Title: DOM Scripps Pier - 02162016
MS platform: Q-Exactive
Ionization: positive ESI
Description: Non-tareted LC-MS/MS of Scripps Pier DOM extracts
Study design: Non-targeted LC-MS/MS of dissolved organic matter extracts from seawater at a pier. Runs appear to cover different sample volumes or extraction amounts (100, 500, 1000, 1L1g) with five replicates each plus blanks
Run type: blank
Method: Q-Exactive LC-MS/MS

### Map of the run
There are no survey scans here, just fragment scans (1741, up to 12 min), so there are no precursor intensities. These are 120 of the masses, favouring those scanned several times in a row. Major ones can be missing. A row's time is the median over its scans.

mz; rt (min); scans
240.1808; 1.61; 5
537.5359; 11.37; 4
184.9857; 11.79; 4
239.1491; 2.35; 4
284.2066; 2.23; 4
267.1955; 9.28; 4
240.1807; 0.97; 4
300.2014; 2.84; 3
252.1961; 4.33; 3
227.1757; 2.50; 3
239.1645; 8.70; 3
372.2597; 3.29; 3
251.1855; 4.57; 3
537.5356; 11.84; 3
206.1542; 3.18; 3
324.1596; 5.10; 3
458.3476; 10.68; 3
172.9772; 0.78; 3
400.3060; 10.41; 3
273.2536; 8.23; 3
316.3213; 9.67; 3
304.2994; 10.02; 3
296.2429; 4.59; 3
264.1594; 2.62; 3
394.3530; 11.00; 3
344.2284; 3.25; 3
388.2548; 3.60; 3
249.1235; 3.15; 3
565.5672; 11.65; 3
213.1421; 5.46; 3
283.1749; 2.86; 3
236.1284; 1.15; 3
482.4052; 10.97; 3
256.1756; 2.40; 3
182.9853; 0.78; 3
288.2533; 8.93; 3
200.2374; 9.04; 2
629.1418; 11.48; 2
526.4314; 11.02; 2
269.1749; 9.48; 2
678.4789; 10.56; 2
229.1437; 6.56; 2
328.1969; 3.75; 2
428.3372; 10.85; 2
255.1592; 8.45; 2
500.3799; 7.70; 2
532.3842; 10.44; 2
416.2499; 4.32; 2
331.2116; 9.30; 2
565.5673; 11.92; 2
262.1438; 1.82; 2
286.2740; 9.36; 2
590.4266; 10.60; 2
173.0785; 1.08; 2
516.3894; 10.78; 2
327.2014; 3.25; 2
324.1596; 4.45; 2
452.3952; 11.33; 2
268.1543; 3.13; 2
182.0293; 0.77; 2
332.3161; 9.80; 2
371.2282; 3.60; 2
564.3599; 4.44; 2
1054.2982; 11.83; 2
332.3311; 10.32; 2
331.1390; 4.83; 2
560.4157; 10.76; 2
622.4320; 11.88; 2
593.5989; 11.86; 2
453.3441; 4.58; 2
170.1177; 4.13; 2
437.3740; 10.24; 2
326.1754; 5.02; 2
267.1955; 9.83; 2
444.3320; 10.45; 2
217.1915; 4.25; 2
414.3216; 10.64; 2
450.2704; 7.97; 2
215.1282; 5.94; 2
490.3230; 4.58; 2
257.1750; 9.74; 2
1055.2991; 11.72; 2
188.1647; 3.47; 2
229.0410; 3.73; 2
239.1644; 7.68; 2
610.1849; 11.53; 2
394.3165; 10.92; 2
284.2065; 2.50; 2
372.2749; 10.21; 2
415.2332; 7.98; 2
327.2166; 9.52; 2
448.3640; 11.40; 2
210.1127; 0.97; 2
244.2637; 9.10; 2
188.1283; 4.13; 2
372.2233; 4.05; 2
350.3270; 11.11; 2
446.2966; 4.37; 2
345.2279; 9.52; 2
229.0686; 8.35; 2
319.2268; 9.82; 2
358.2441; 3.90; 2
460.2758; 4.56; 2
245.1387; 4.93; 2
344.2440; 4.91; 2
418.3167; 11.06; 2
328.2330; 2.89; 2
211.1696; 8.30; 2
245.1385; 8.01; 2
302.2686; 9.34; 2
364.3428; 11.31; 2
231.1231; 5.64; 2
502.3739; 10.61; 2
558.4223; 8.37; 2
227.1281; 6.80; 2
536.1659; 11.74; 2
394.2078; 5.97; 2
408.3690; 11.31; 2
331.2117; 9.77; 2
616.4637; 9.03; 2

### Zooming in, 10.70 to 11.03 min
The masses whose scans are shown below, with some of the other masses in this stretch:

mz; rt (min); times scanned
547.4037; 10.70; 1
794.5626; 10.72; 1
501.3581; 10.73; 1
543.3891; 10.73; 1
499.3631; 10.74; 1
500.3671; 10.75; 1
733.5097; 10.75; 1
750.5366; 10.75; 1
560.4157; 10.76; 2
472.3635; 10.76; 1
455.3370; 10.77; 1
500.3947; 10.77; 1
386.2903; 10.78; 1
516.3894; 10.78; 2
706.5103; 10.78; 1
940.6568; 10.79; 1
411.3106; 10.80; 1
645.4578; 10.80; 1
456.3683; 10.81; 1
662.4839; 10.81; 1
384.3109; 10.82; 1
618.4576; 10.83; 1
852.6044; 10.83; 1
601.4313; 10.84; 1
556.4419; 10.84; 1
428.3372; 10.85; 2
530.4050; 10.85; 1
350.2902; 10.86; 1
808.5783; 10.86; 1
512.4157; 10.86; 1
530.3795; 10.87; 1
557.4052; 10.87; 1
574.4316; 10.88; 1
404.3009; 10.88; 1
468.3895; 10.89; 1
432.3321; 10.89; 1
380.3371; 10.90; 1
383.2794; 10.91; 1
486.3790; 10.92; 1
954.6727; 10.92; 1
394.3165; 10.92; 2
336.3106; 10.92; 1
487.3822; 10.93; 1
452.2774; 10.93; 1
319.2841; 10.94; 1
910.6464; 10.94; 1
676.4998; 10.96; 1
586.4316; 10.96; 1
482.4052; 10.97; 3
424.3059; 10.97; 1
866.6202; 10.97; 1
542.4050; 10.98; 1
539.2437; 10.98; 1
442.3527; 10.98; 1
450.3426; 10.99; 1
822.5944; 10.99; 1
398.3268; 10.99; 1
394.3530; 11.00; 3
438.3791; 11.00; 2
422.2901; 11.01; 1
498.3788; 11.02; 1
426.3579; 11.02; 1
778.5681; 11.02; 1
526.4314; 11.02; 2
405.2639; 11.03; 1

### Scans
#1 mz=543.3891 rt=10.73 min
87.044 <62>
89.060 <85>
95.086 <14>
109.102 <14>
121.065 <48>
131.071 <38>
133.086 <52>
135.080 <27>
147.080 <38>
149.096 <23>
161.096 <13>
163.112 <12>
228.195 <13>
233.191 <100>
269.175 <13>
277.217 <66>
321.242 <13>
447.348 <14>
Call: Tentative composition C30H55O8+.
Annotated peaks:
447.348 C28H47O4+
321.242 C20H33O3+
277.217 C18H29O2+
269.175 C15H25O4+
233.191 C16H25O+
163.112 C11H15O+
161.096 C11H13O+
149.096 C10H13O+
147.080 C10H11O+
135.080 C9H11O+
131.071 C6H11O3+
121.065 C8H9O+
109.102 C8H13+
95.086 C7H11+
87.044 C4H7O2+

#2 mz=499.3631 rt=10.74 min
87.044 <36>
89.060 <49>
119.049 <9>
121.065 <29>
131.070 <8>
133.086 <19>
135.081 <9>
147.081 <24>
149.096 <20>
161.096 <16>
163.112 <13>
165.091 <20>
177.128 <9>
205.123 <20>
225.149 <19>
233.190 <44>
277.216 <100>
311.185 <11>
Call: Tentative composition C28H51O7+.
Annotated peaks:
311.185 C17H27O5+ (loss of C11H24O2)
277.216 C18H29O2+
233.190 C16H25O+
225.149 C13H21O3+
205.123 C13H17O2+
177.128 C12H17O+
165.091 C10H13O2+
163.112 C11H15O+
161.096 C11H13O+
149.096 C10H13O+
147.081 C10H11O+
135.081 C9H11O+
131.070 C6H11O3+
121.065 C8H9O+
119.049 C8H7O+
87.044 C4H7O2+
Possible structures for C28H50O7 [M+H]+ (probability):
CCCCCCCCCCc1ccc(OCCOCCOCCOCCOCCOCCO)cc1, p=0.08
CCOCCOCCOCCOCCOCCOCCOc1ccc(C(C)(C)CC(C)(C)C)cc1 (in silico), p=0.03
not listed, p=0.89

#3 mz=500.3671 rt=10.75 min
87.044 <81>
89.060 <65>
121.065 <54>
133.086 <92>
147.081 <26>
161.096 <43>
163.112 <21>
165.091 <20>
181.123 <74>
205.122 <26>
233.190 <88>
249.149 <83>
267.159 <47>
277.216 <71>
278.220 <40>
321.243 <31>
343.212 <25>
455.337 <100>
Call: Fragments with one fitting formula: 163.112 C11H15O+, 133.086 C6H13O3+, 121.065 C8H9O+, 89.060 C4H9O2+, 87.044 C4H7O2+. Possible markers: 133.086 (polyethylene glycol unit), 89.060 (polyethylene glycol unit). No formula scored well. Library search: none.

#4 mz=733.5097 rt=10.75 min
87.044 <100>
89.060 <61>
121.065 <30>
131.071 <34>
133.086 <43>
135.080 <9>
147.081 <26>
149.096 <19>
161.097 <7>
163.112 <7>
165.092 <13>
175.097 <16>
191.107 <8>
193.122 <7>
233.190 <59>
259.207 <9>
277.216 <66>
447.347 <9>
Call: Ion formula C39H73O12+; adduct and structure open. This ion alone may not settle the call.
Annotated peaks:
277.216 C18H29O2+
259.207 C18H27O+
233.190 C16H25O+
193.122 C12H17O2+
191.107 C12H15O2+
175.097 C8H15O4+
165.092 C10H13O2+
163.112 C11H15O+
161.097 C11H13O+
149.096 C10H13O+
147.081 C10H11O+
135.080 C9H11O+
133.086 C6H13O3+
131.071 C6H11O3+
121.065 C8H9O+
89.060 C4H9O2+
87.044 C4H7O2+

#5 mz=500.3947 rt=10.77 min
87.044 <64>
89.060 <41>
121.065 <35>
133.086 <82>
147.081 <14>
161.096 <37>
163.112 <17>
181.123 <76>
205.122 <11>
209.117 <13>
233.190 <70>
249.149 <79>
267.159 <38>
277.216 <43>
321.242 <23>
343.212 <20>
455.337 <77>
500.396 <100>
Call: Tentative composition C28H54NO6+.
Annotated peaks:
500.396 C28H54NO6+ (precursor)
455.337 C26H47O6+ (loss of C2H7N)
343.212 C18H31O6+ (loss of C10H23N)
267.159 C15H23O4+
249.149 C15H21O3+
233.190 C16H25O+
209.117 C12H17O3+
205.122 C13H17O2+
181.123 C11H17O2+
163.112 C11H15O+
161.096 C11H13O+
147.081 C10H11O+
121.065 C8H9O+
87.044 C4H7O2+

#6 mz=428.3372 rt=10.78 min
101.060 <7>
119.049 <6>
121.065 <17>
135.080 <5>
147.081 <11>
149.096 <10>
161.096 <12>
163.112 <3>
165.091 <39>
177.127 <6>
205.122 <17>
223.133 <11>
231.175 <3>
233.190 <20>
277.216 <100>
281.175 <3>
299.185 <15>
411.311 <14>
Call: C24H46NO5+; most likely C24H42O5 as [M+NH4]+. No structure assigned. A better scan would help confirm this.
Annotated peaks:
411.311 C24H43O5+ (loss of NH3)
299.185 C16H27O5+ (loss of C8H19N)
233.190 C16H25O+
223.133 C13H19O3+
205.122 C13H17O2+
177.127 C12H17O+
165.091 C10H13O2+
161.096 C11H13O+
149.096 C10H13O+
147.081 C10H11O+
135.080 C9H11O+
121.065 C8H9O+
119.049 C8H7O+
101.060 C5H9O2+

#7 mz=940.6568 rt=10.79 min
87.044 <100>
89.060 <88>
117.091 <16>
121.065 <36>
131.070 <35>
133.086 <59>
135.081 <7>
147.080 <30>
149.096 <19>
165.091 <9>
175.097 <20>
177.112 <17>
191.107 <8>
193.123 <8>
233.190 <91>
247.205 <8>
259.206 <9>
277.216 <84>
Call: Fragments with one fitting formula: 149.096 C10H13O+, 135.081 C9H11O+, 133.086 C6H13O3+, 131.070 C6H11O3+, 121.065 C8H9O+, 117.091 C6H13O2+, 89.060 C4H9O2+, 87.044 C4H7O2+. Possible markers: 133.086 (polyethylene glycol unit), 89.060 (polyethylene glycol unit). No formula scored well. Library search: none.

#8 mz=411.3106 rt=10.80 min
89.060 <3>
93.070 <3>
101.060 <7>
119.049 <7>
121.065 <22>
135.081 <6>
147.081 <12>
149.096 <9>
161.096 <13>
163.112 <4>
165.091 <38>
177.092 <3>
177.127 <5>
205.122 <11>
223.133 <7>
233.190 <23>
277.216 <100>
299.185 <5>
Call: Comes out with scan 6, and the two masses fit one molecule, C24H42O5, as [M+NH4]+ there and [M+H]+ here. The ion is then C24H43O5+.
Annotated peaks:
299.185 C16H27O5+ (loss of C8H16)
277.216 C18H29O2+ (loss of C6H14O3)
233.190 C16H25O+ (loss of C8H18O4)
223.133 C13H19O3+ (loss of C11H24O2)
205.122 C13H17O2+
177.127 C12H17O+
165.091 C10H13O2+
163.112 C11H15O+
161.096 C11H13O+
149.096 C10H13O+
147.081 C10H11O+
135.081 C9H11O+
121.065 C8H9O+
119.049 C8H7O+
101.060 C5H9O2+

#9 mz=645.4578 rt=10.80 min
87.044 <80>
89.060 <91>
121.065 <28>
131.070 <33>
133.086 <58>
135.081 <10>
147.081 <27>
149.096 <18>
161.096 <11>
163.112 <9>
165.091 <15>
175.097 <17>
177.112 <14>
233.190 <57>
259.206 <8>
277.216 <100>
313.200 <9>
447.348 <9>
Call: Ion formula C35H65O10+; adduct and structure open. This ion alone may not settle the call.
Annotated peaks:
313.200 C17H29O5+
277.216 C18H29O2+
259.206 C18H27O+
233.190 C16H25O+
175.097 C8H15O4+
165.091 C10H13O2+
163.112 C11H15O+
161.096 C11H13O+
149.096 C10H13O+
147.081 C10H11O+
135.081 C9H11O+
131.070 C6H11O3+
121.065 C8H9O+
87.044 C4H7O2+

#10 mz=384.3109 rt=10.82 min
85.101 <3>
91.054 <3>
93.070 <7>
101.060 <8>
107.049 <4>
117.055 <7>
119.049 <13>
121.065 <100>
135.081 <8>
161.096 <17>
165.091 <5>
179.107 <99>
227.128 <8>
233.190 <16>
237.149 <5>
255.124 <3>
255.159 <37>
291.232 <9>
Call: Ion formula C22H42NO4+; adduct and structure open.
Annotated peaks:
291.232 C19H31O2+
255.159 C14H23O4+ (loss of C8H19N)
227.128 C12H19O4+ (loss of C10H23N)
179.107 C11H15O2+
165.091 C10H13O2+
161.096 C11H13O+
135.081 C9H11O+
121.065 C8H9O+
119.049 C8H7O+
117.055 C5H9O3+
107.049 C7H7O+
101.060 C5H9O2+
93.070 C7H9+

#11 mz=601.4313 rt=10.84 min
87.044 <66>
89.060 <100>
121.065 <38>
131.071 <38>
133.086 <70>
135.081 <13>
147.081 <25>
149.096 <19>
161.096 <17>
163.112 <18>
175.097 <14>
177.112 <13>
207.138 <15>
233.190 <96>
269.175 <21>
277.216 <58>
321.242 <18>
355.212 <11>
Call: Ion formula C33H61O9+; adduct and structure open. This ion alone may not settle the call.
Annotated peaks:
355.212 C19H31O6+
321.242 C20H33O3+
277.216 C18H29O2+
269.175 C15H25O4+
233.190 C16H25O+
207.138 C13H19O2+
175.097 C8H15O4+
163.112 C11H15O+
161.096 C11H13O+
149.096 C10H13O+
147.081 C10H11O+
135.081 C9H11O+
131.071 C6H11O3+
121.065 C8H9O+
87.044 C4H7O2+

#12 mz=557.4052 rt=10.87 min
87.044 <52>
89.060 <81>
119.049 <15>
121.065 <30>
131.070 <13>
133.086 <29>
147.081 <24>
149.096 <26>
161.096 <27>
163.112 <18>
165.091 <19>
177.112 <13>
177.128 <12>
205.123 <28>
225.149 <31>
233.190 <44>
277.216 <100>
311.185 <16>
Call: Ion formula C31H57O8+; adduct and structure open. This ion alone may not settle the call.
Annotated peaks:
311.185 C17H27O5+
277.216 C18H29O2+
233.190 C16H25O+
225.149 C13H21O3+
205.123 C13H17O2+
177.128 C12H17O+
165.091 C10H13O2+
163.112 C11H15O+
161.096 C11H13O+
149.096 C10H13O+
147.081 C10H11O+
131.070 C6H11O3+
121.065 C8H9O+
119.049 C8H7O+
87.044 C4H7O2+

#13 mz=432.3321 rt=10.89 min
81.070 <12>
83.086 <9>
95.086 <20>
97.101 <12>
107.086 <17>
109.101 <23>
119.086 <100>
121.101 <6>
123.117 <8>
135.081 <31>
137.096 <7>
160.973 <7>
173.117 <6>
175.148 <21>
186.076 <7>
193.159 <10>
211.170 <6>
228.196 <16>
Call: Ion formula C23H46NO6+; adduct and structure open.
Annotated peaks:
228.196 C13H26NO2+
211.170 C13H23O2+
193.159 C13H21O+
186.076 C8H12NO4+
175.148 C13H19+
173.117 C9H17O3+
137.096 C9H13O+
135.081 C9H11O+
123.117 C9H15+
121.101 C9H13+
119.086 C9H11+
109.101 C8H13+
107.086 C8H11+
97.101 C7H13+
95.086 C7H11+
83.086 C6H11+
81.070 C6H9+

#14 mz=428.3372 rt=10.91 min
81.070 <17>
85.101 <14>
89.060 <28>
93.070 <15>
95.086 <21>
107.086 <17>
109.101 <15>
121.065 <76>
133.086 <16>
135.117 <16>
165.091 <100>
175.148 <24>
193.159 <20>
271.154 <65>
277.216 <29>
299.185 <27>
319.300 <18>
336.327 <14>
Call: C24H46NO5+; most likely C24H42O5 as [M+NH4]+. No structure assigned.
Annotated peaks:
336.327 C22H42NO+ (loss of C2H4O4)
319.300 C22H39O+ (loss of C2H7NO4)
299.185 C16H27O5+ (loss of C8H19N)
271.154 C14H23O5+ (loss of C10H23N)
193.159 C13H21O+
175.148 C13H19+
165.091 C10H13O2+
135.117 C10H15+
121.065 C8H9O+
109.101 C8H13+
107.086 C8H11+
95.086 C7H11+
93.070 C7H9+
85.101 C6H13+
81.070 C6H9+

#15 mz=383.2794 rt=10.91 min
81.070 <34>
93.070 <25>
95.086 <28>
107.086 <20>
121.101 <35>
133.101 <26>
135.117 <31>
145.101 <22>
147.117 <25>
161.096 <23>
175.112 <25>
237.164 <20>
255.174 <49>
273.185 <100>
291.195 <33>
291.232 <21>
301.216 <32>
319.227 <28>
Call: C22H39O5+; most likely C22H38O5 as [M+H]+. No structure assigned.
Annotated peaks:
319.227 C20H31O3+
301.216 C20H29O2+
291.232 C19H31O2+ (loss of C3H8O3)
175.112 C12H15O+
161.096 C11H13O+
147.117 C11H15+
145.101 C11H13+
135.117 C10H15+
133.101 C10H13+
121.101 C9H13+
107.086 C8H11+
95.086 C7H11+
93.070 C7H9+
81.070 C6H9+

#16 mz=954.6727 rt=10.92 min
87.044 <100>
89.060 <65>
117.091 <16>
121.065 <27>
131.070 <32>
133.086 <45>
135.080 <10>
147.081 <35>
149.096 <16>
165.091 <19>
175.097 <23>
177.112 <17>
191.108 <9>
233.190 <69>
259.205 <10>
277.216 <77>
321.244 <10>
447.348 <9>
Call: Fragments with one fitting formula: 149.096 C10H13O+, 135.080 C9H11O+, 133.086 C6H13O3+, 131.070 C6H11O3+, 121.065 C8H9O+, 117.091 C6H13O2+, 89.060 C4H9O2+, 87.044 C4H7O2+. Possible markers: 133.086 (polyethylene glycol unit), 89.060 (polyethylene glycol unit). No formula scored well. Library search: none.

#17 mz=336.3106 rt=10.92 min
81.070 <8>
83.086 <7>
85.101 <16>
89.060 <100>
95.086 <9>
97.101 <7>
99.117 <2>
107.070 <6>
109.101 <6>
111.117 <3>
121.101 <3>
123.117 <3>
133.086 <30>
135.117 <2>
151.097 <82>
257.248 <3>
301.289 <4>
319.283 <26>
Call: Likely Triethylene Glycol Monododecyl Ether, CCCCCCCCCCCCOCCOCCOCCO or a close isomer (C18H38O4, [M+NH4]+). Likely class: Organooxygen compounds.
Annotated peaks:
151.097 C6H15O4+ (loss of C12H27N)
109.101 C8H13+
107.070 C4H11O3+
97.101 C7H13+
95.086 C7H11+
85.101 C6H13+
83.086 C6H11+
81.070 C6H9+

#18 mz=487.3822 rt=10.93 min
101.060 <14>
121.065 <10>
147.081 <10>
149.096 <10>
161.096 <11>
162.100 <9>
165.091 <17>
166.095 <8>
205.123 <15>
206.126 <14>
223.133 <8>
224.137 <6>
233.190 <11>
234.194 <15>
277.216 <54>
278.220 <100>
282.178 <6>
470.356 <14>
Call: Mass differences fit NH3 to 470.356. Fragments with one fitting formula: 149.096 C10H13O+, 121.065 C8H9O+, 101.060 C5H9O2+. No formula scored well. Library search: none.

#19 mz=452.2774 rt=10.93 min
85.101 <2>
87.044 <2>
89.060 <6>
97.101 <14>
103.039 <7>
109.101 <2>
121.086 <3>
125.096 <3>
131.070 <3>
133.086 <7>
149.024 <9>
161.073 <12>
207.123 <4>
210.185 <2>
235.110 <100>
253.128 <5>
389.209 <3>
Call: Formula candidates: C21H43NO7P+ 0.74. If right, neutral C21H42NO7P, [M+H]+. Under C21H43NO7P+: fragment formulas: 235.110 C10H20O4P+, 149.024 C8H5O3+, 133.086 C6H13O3+, 103.039 C4H7O3+, 97.101 C7H13+, 89.060 C4H9O2+. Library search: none.

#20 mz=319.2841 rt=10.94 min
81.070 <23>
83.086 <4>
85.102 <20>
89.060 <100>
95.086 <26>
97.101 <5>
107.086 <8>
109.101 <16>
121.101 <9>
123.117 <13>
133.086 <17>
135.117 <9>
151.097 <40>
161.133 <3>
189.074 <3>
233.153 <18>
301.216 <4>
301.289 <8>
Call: Elutes with scan 17, and the two masses fit one molecule, C18H38O4, as [M+NH4]+ there and [M+H]+ here. [M+H]+ of C18H38O4; a weak lead is Triethylene Glycol Monododecyl Ether, CCCCCCCCCCCCOCCOCCOCCO or something close to it.
Annotated peaks:
151.097 C6H15O4+ (loss of C12H24)
135.117 C10H15+
123.117 C9H15+
121.101 C9H13+
109.101 C8H13+
107.086 C8H11+
97.101 C7H13+
95.086 C7H11+
85.102 C6H13+
83.086 C6H11+
81.070 C6H9+
Possible structures for C18H38O4 [M+H]+ (probability):
Triethylene Glycol Monododecyl Ether, CCCCCCCCCCCCOCCOCCOCCO, p=0.21
not listed, p=0.79

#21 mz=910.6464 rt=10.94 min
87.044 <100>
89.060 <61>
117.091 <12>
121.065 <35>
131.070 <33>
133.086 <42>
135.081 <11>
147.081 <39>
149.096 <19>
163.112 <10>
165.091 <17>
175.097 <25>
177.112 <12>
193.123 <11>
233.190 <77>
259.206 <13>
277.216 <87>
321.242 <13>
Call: Tentative composition C47H92NO15+.
Annotated peaks:
321.242 C20H33O3+
277.216 C18H29O2+
259.206 C18H27O+
233.190 C16H25O+
193.123 C12H17O2+
177.112 C8H17O4+
175.097 C8H15O4+
165.091 C10H13O2+
163.112 C11H15O+
149.096 C10H13O+
147.081 C10H11O+
135.081 C9H11O+
133.086 C6H13O3+
131.070 C6H11O3+
121.065 C8H9O+
117.091 C6H13O2+
89.060 C4H9O2+
87.044 C4H7O2+

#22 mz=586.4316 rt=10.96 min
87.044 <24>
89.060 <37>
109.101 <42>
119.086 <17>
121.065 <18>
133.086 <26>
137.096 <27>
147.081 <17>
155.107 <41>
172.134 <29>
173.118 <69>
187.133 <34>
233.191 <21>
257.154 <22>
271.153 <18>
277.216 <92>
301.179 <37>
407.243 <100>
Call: Tentative composition C32H60NO8+. The call may need more than this one scan.
Annotated peaks:
301.179 C19H25O3+
277.216 C18H29O2+
271.153 C14H23O5+
257.154 C17H21O2+
233.191 C16H25O+
187.133 C10H19O3+
173.118 C9H17O3+
172.134 C9H18NO2+
155.107 C9H15O2+
147.081 C10H11O+
137.096 C9H13O+
121.065 C8H9O+
119.086 C9H11+
109.101 C8H13+
87.044 C4H7O2+

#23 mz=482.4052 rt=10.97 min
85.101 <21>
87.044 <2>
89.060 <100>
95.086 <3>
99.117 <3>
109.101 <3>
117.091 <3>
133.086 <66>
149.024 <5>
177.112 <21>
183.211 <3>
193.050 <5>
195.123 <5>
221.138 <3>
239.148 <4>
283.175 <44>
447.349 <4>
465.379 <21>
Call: C25H56NO7+; most likely C25H52O7 as [M+NH4]+. No structure assigned. Likely class: Organooxygen compounds.
Annotated peaks:
465.379 C25H53O7+ (loss of NH3)
283.175 C12H27O7+ (loss of C13H29N)
195.123 C8H19O5+
85.101 C6H13+
Possible structures for C25H52O7 [M+NH4]+ (probability):
CCCCCCCCCCCCCOCCOCCOCCOCCOCCOCCO, p=0.27
CCCCCCCCCCCC(C)OCCOCCOCCOCCOCCOCCO (in silico), p=0.08
not listed, p=0.65

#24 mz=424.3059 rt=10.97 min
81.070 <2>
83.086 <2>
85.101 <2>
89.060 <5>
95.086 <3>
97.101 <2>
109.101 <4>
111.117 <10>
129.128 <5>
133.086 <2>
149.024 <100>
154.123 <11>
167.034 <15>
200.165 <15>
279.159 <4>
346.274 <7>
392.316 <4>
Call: C24H42NO5+; most likely C24H38O5 as [M+NH4]+. No structure assigned.
Annotated peaks:
346.274 C22H36NO2+ (loss of C2H6O3)
200.165 C11H22NO2+
167.034 C8H7O4+
154.123 C9H16NO+
149.024 C8H5O3+
129.128 C8H17O+
111.117 C8H15+
109.101 C8H13+

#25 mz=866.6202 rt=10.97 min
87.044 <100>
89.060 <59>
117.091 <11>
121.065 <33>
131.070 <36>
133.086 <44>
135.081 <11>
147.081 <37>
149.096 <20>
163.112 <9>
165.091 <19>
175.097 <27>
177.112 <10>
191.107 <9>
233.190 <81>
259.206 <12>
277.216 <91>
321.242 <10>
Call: Tentative composition C45H88NO14+.
Annotated peaks:
321.242 C20H33O3+
277.216 C18H29O2+
259.206 C18H27O+
233.190 C16H25O+
191.107 C12H15O2+
177.112 C8H17O4+
175.097 C8H15O4+
165.091 C10H13O2+
163.112 C11H15O+
149.096 C10H13O+
147.081 C10H11O+
135.081 C9H11O+
133.086 C6H13O3+
131.070 C6H11O3+
121.065 C8H9O+
117.091 C6H13O2+
89.060 C4H9O2+
87.044 C4H7O2+

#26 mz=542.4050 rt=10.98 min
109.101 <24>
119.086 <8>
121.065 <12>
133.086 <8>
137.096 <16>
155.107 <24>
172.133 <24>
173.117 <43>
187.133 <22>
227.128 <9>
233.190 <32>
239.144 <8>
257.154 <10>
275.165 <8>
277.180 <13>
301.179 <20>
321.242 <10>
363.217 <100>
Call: Formula candidates: C30H56NO7+ 0.62. Under C30H56NO7+: fragments: 321.242 C20H33O3+, 277.180 C17H25O3+, 275.165 C17H23O3+, 257.154 C17H21O2+, 239.144 C17H19O+, 233.190 C16H25O+, 227.128 C12H19O4+, 187.133 C10H19O3+, 173.117 C9H17O3+, 172.133 C9H18NO2+, 155.107 C9H15O2+, 137.096 C9H13O+, 121.065 C8H9O+, 119.086 C9H11+, 109.101 C8H13+. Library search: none.

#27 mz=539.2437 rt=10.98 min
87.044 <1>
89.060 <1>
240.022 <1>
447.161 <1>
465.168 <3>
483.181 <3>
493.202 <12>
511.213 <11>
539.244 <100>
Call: Mass differences fit C2H4 to 511.213, C2H6O to 493.202, C4H8 to 483.181. Fragments with one fitting formula: 87.044 C4H7O2+. No formula scored well. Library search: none.

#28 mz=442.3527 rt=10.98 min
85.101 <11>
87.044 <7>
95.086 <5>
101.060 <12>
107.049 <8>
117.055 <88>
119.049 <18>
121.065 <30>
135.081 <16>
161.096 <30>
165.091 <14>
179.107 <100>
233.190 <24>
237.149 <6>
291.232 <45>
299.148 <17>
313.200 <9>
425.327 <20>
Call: Level 4: C25H44O5 | [M+NH4]+.
Annotated peaks:
425.327 C25H45O5+ (loss of NH3)
313.200 C17H29O5+ (loss of C8H19N)
237.149 C14H21O3+
233.190 C16H25O+
179.107 C11H15O2+
165.091 C10H13O2+
161.096 C11H13O+
135.081 C9H11O+
121.065 C8H9O+
119.049 C8H7O+
117.055 C5H9O3+
107.049 C7H7O+
101.060 C5H9O2+
95.086 C7H11+
87.044 C4H7O2+
85.101 C6H13+

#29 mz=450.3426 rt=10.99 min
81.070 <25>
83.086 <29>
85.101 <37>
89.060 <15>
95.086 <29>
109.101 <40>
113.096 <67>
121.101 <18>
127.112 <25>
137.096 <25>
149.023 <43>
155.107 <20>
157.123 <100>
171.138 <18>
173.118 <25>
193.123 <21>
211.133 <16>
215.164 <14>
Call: Tentative composition C23H48NO7+.
Annotated peaks:
215.164 C12H23O3+
211.133 C12H19O3+
193.123 C12H17O2+
173.118 C9H17O3+
171.138 C10H19O2+
157.123 C9H17O2+
155.107 C9H15O2+
149.023 C8H5O3+
137.096 C9H13O+
127.112 C8H15O+
121.101 C9H13+
113.096 C7H13O+
109.101 C8H13+
95.086 C7H11+
89.060 C4H9O2+
85.101 C6H13+
83.086 C6H11+
81.070 C6H9+

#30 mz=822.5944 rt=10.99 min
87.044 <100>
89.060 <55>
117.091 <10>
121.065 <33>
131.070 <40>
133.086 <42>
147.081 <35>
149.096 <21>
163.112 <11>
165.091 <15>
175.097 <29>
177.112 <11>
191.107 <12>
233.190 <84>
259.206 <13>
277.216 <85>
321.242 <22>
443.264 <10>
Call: C43H84NO13+; most likely C43H80O13 as [M+NH4]+. No structure assigned.
Annotated peaks:
443.264 C23H39O8+
321.242 C20H33O3+
277.216 C18H29O2+
259.206 C18H27O+
233.190 C16H25O+
191.107 C12H15O2+
177.112 C8H17O4+
175.097 C8H15O4+
165.091 C10H13O2+
163.112 C11H15O+
149.096 C10H13O+
147.081 C10H11O+
133.086 C6H13O3+
131.070 C6H11O3+
121.065 C8H9O+
117.091 C6H13O2+
89.060 C4H9O2+
87.044 C4H7O2+

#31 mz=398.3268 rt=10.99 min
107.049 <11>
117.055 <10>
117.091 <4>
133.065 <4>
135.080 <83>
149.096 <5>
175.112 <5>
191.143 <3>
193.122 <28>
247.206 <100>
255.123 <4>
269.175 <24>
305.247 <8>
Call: C23H44NO4+; most likely C23H40O4 as [M+NH4]+. No structure assigned.
Annotated peaks:
305.247 C20H33O2+
269.175 C15H25O4+ (loss of C8H19N)
193.122 C12H17O2+
175.112 C12H15O+
149.096 C10H13O+
135.080 C9H11O+
133.065 C9H9O+
117.091 C6H13O2+
117.055 C5H9O3+
107.049 C7H7O+

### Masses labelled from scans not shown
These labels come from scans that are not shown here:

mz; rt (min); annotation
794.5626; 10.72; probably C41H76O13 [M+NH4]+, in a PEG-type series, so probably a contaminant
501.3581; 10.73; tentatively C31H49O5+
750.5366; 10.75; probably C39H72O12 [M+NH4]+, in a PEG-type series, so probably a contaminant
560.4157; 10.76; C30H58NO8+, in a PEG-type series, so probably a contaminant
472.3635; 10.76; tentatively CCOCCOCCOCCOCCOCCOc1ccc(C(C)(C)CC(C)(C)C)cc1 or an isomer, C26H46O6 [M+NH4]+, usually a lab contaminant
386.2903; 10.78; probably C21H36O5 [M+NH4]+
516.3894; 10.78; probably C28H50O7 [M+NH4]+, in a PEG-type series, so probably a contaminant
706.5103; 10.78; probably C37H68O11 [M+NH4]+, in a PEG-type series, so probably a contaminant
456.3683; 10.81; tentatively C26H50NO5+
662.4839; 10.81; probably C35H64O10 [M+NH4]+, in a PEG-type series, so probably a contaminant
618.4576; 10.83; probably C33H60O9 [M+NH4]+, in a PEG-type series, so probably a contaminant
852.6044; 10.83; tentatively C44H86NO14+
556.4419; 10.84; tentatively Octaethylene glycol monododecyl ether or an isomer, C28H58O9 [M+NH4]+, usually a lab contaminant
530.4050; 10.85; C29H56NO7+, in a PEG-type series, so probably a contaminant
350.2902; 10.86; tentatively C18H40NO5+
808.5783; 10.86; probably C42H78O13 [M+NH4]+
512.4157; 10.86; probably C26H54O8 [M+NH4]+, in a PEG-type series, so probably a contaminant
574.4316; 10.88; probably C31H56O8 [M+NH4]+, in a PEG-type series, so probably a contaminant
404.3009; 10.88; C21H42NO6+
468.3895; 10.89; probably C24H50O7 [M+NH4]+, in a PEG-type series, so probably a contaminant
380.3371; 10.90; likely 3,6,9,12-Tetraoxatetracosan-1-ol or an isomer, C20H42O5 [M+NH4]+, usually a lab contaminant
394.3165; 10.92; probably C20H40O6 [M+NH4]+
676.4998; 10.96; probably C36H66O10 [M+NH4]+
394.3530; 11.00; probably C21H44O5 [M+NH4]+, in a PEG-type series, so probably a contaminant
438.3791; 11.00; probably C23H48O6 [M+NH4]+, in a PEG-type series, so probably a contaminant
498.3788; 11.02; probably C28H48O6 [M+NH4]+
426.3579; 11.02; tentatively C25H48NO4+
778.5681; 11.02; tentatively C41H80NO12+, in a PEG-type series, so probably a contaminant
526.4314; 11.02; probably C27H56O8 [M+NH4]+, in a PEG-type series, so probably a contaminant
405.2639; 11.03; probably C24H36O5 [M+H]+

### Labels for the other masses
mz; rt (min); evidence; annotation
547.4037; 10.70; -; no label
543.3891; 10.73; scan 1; tentatively C30H55O8+
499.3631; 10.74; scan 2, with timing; probably [M+H]+ of the molecule that gives 516.3894 (C28H50O7), in a PEG-type series, so probably a contaminant
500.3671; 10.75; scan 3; no label
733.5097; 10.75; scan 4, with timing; probably [M+H]+ of the molecule that gives 750.5366 (C39H72O12), in a PEG-type series, so probably a contaminant
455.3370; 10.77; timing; probably [M+H]+ of the molecule that gives 472.3635 (tentatively CCOCCOCCOCCOCCOCCOc1ccc(C(C)(C)CC(C)(C)C)cc1 or an isomer), usually a lab contaminant
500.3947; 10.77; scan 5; tentatively C28H54NO6+
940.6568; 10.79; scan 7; no label
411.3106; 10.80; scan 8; probably C24H42O5 [M+H]+
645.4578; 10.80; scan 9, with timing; probably [M+H]+ of the molecule that gives 662.4839 (C35H64O10), in a PEG-type series, so probably a contaminant
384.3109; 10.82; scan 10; C22H42NO4+, in a PEG-type series, so probably a contaminant
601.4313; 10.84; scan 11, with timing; probably [M+H]+ of the molecule that gives 618.4576 (C33H60O9), in a PEG-type series, so probably a contaminant
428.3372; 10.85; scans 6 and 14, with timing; probably [M+NH4]+ of the molecule that gives 411.3106 (C24H42O5)
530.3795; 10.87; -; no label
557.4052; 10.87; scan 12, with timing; probably [M+H]+ of the molecule that gives 574.4316 (C31H56O8), in a PEG-type series, so probably a contaminant
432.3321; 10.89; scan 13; C23H46NO6+
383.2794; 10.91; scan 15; probably C22H38O5 [M+H]+
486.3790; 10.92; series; likely an ethoxylated polymer, one of a series with steps of C2H4O
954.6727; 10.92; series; likely an ethoxylated polymer, one of a series with steps of C2H4O
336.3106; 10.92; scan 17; likely Triethylene Glycol Monododecyl Ether or an isomer, C18H38O4 [M+NH4]+, usually a lab contaminant
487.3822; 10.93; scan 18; no label
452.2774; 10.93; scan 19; no label
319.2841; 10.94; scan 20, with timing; probably [M+H]+ of the molecule that gives 336.3106 (likely Triethylene Glycol Monododecyl Ether or an isomer), usually a lab contaminant
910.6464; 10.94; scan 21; tentatively C47H92NO15+, in a PEG-type series, so probably a contaminant
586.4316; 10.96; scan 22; tentatively C32H60NO8+
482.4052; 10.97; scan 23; probably C25H52O7 [M+NH4]+, in a PEG-type series, so probably a contaminant
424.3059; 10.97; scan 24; probably C24H38O5 [M+NH4]+
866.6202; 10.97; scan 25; tentatively C45H88NO14+, in a PEG-type series, so probably a contaminant
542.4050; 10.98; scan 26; no label
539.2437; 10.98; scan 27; no label
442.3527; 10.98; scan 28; probably C25H44O5 [M+NH4]+, in a PEG-type series, so probably a contaminant
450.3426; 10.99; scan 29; tentatively C23H48NO7+
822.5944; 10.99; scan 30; probably C43H80O13 [M+NH4]+, in a PEG-type series, so probably a contaminant
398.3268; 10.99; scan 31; probably C23H40O4 [M+NH4]+, in a PEG-type series, so probably a contaminant
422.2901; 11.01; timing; probably [M+NH4]+ of the molecule that gives 405.2639 (C24H36O5)

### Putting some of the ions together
- At 10.75 min, 2 masses probably come from one molecule, C39H72O12, in a PEG-type series, so probably a contaminant: 750.5366 [M+NH4]+ and 733.5097 [M+H]+.
- At 10.76 min, 2 masses probably come from one molecule, tentatively CCOCCOCCOCCOCCOCCOc1ccc(C(C)(C)CC(C)(C)C)cc1 or an isomer (C26H46O6), usually a lab contaminant: 472.3635 [M+NH4]+ and 455.3370 [M+H]+.
- At 10.78 min, 2 masses probably come from one molecule, C28H50O7, in a PEG-type series, so probably a contaminant: 516.3894 [M+NH4]+ and 499.3631 [M+H]+.
- At 10.80 min, 2 masses probably come from one molecule, C24H42O5: 411.3106 [M+H]+ and 428.3372 [M+NH4]+.
- At 10.81 min, 2 masses probably come from one molecule, C35H64O10, in a PEG-type series, so probably a contaminant: 662.4839 [M+NH4]+ and 645.4578 [M+H]+.
- At 10.83 min, 2 masses probably come from one molecule, C33H60O9, in a PEG-type series, so probably a contaminant: 618.4576 [M+NH4]+ and 601.4313 [M+H]+.
- At 10.88 min, 2 masses probably come from one molecule, C31H56O8, in a PEG-type series, so probably a contaminant: 574.4316 [M+NH4]+ and 557.4052 [M+H]+.
- At 10.92 min, 2 masses probably come from one molecule, likely Triethylene Glycol Monododecyl Ether or an isomer (C18H38O4), usually a lab contaminant: 336.3106 [M+NH4]+ and 319.2841 [M+H]+.
- At 11.03 min, 2 masses probably come from one molecule, C24H36O5: 405.2639 [M+H]+ and 422.2901 [M+NH4]+.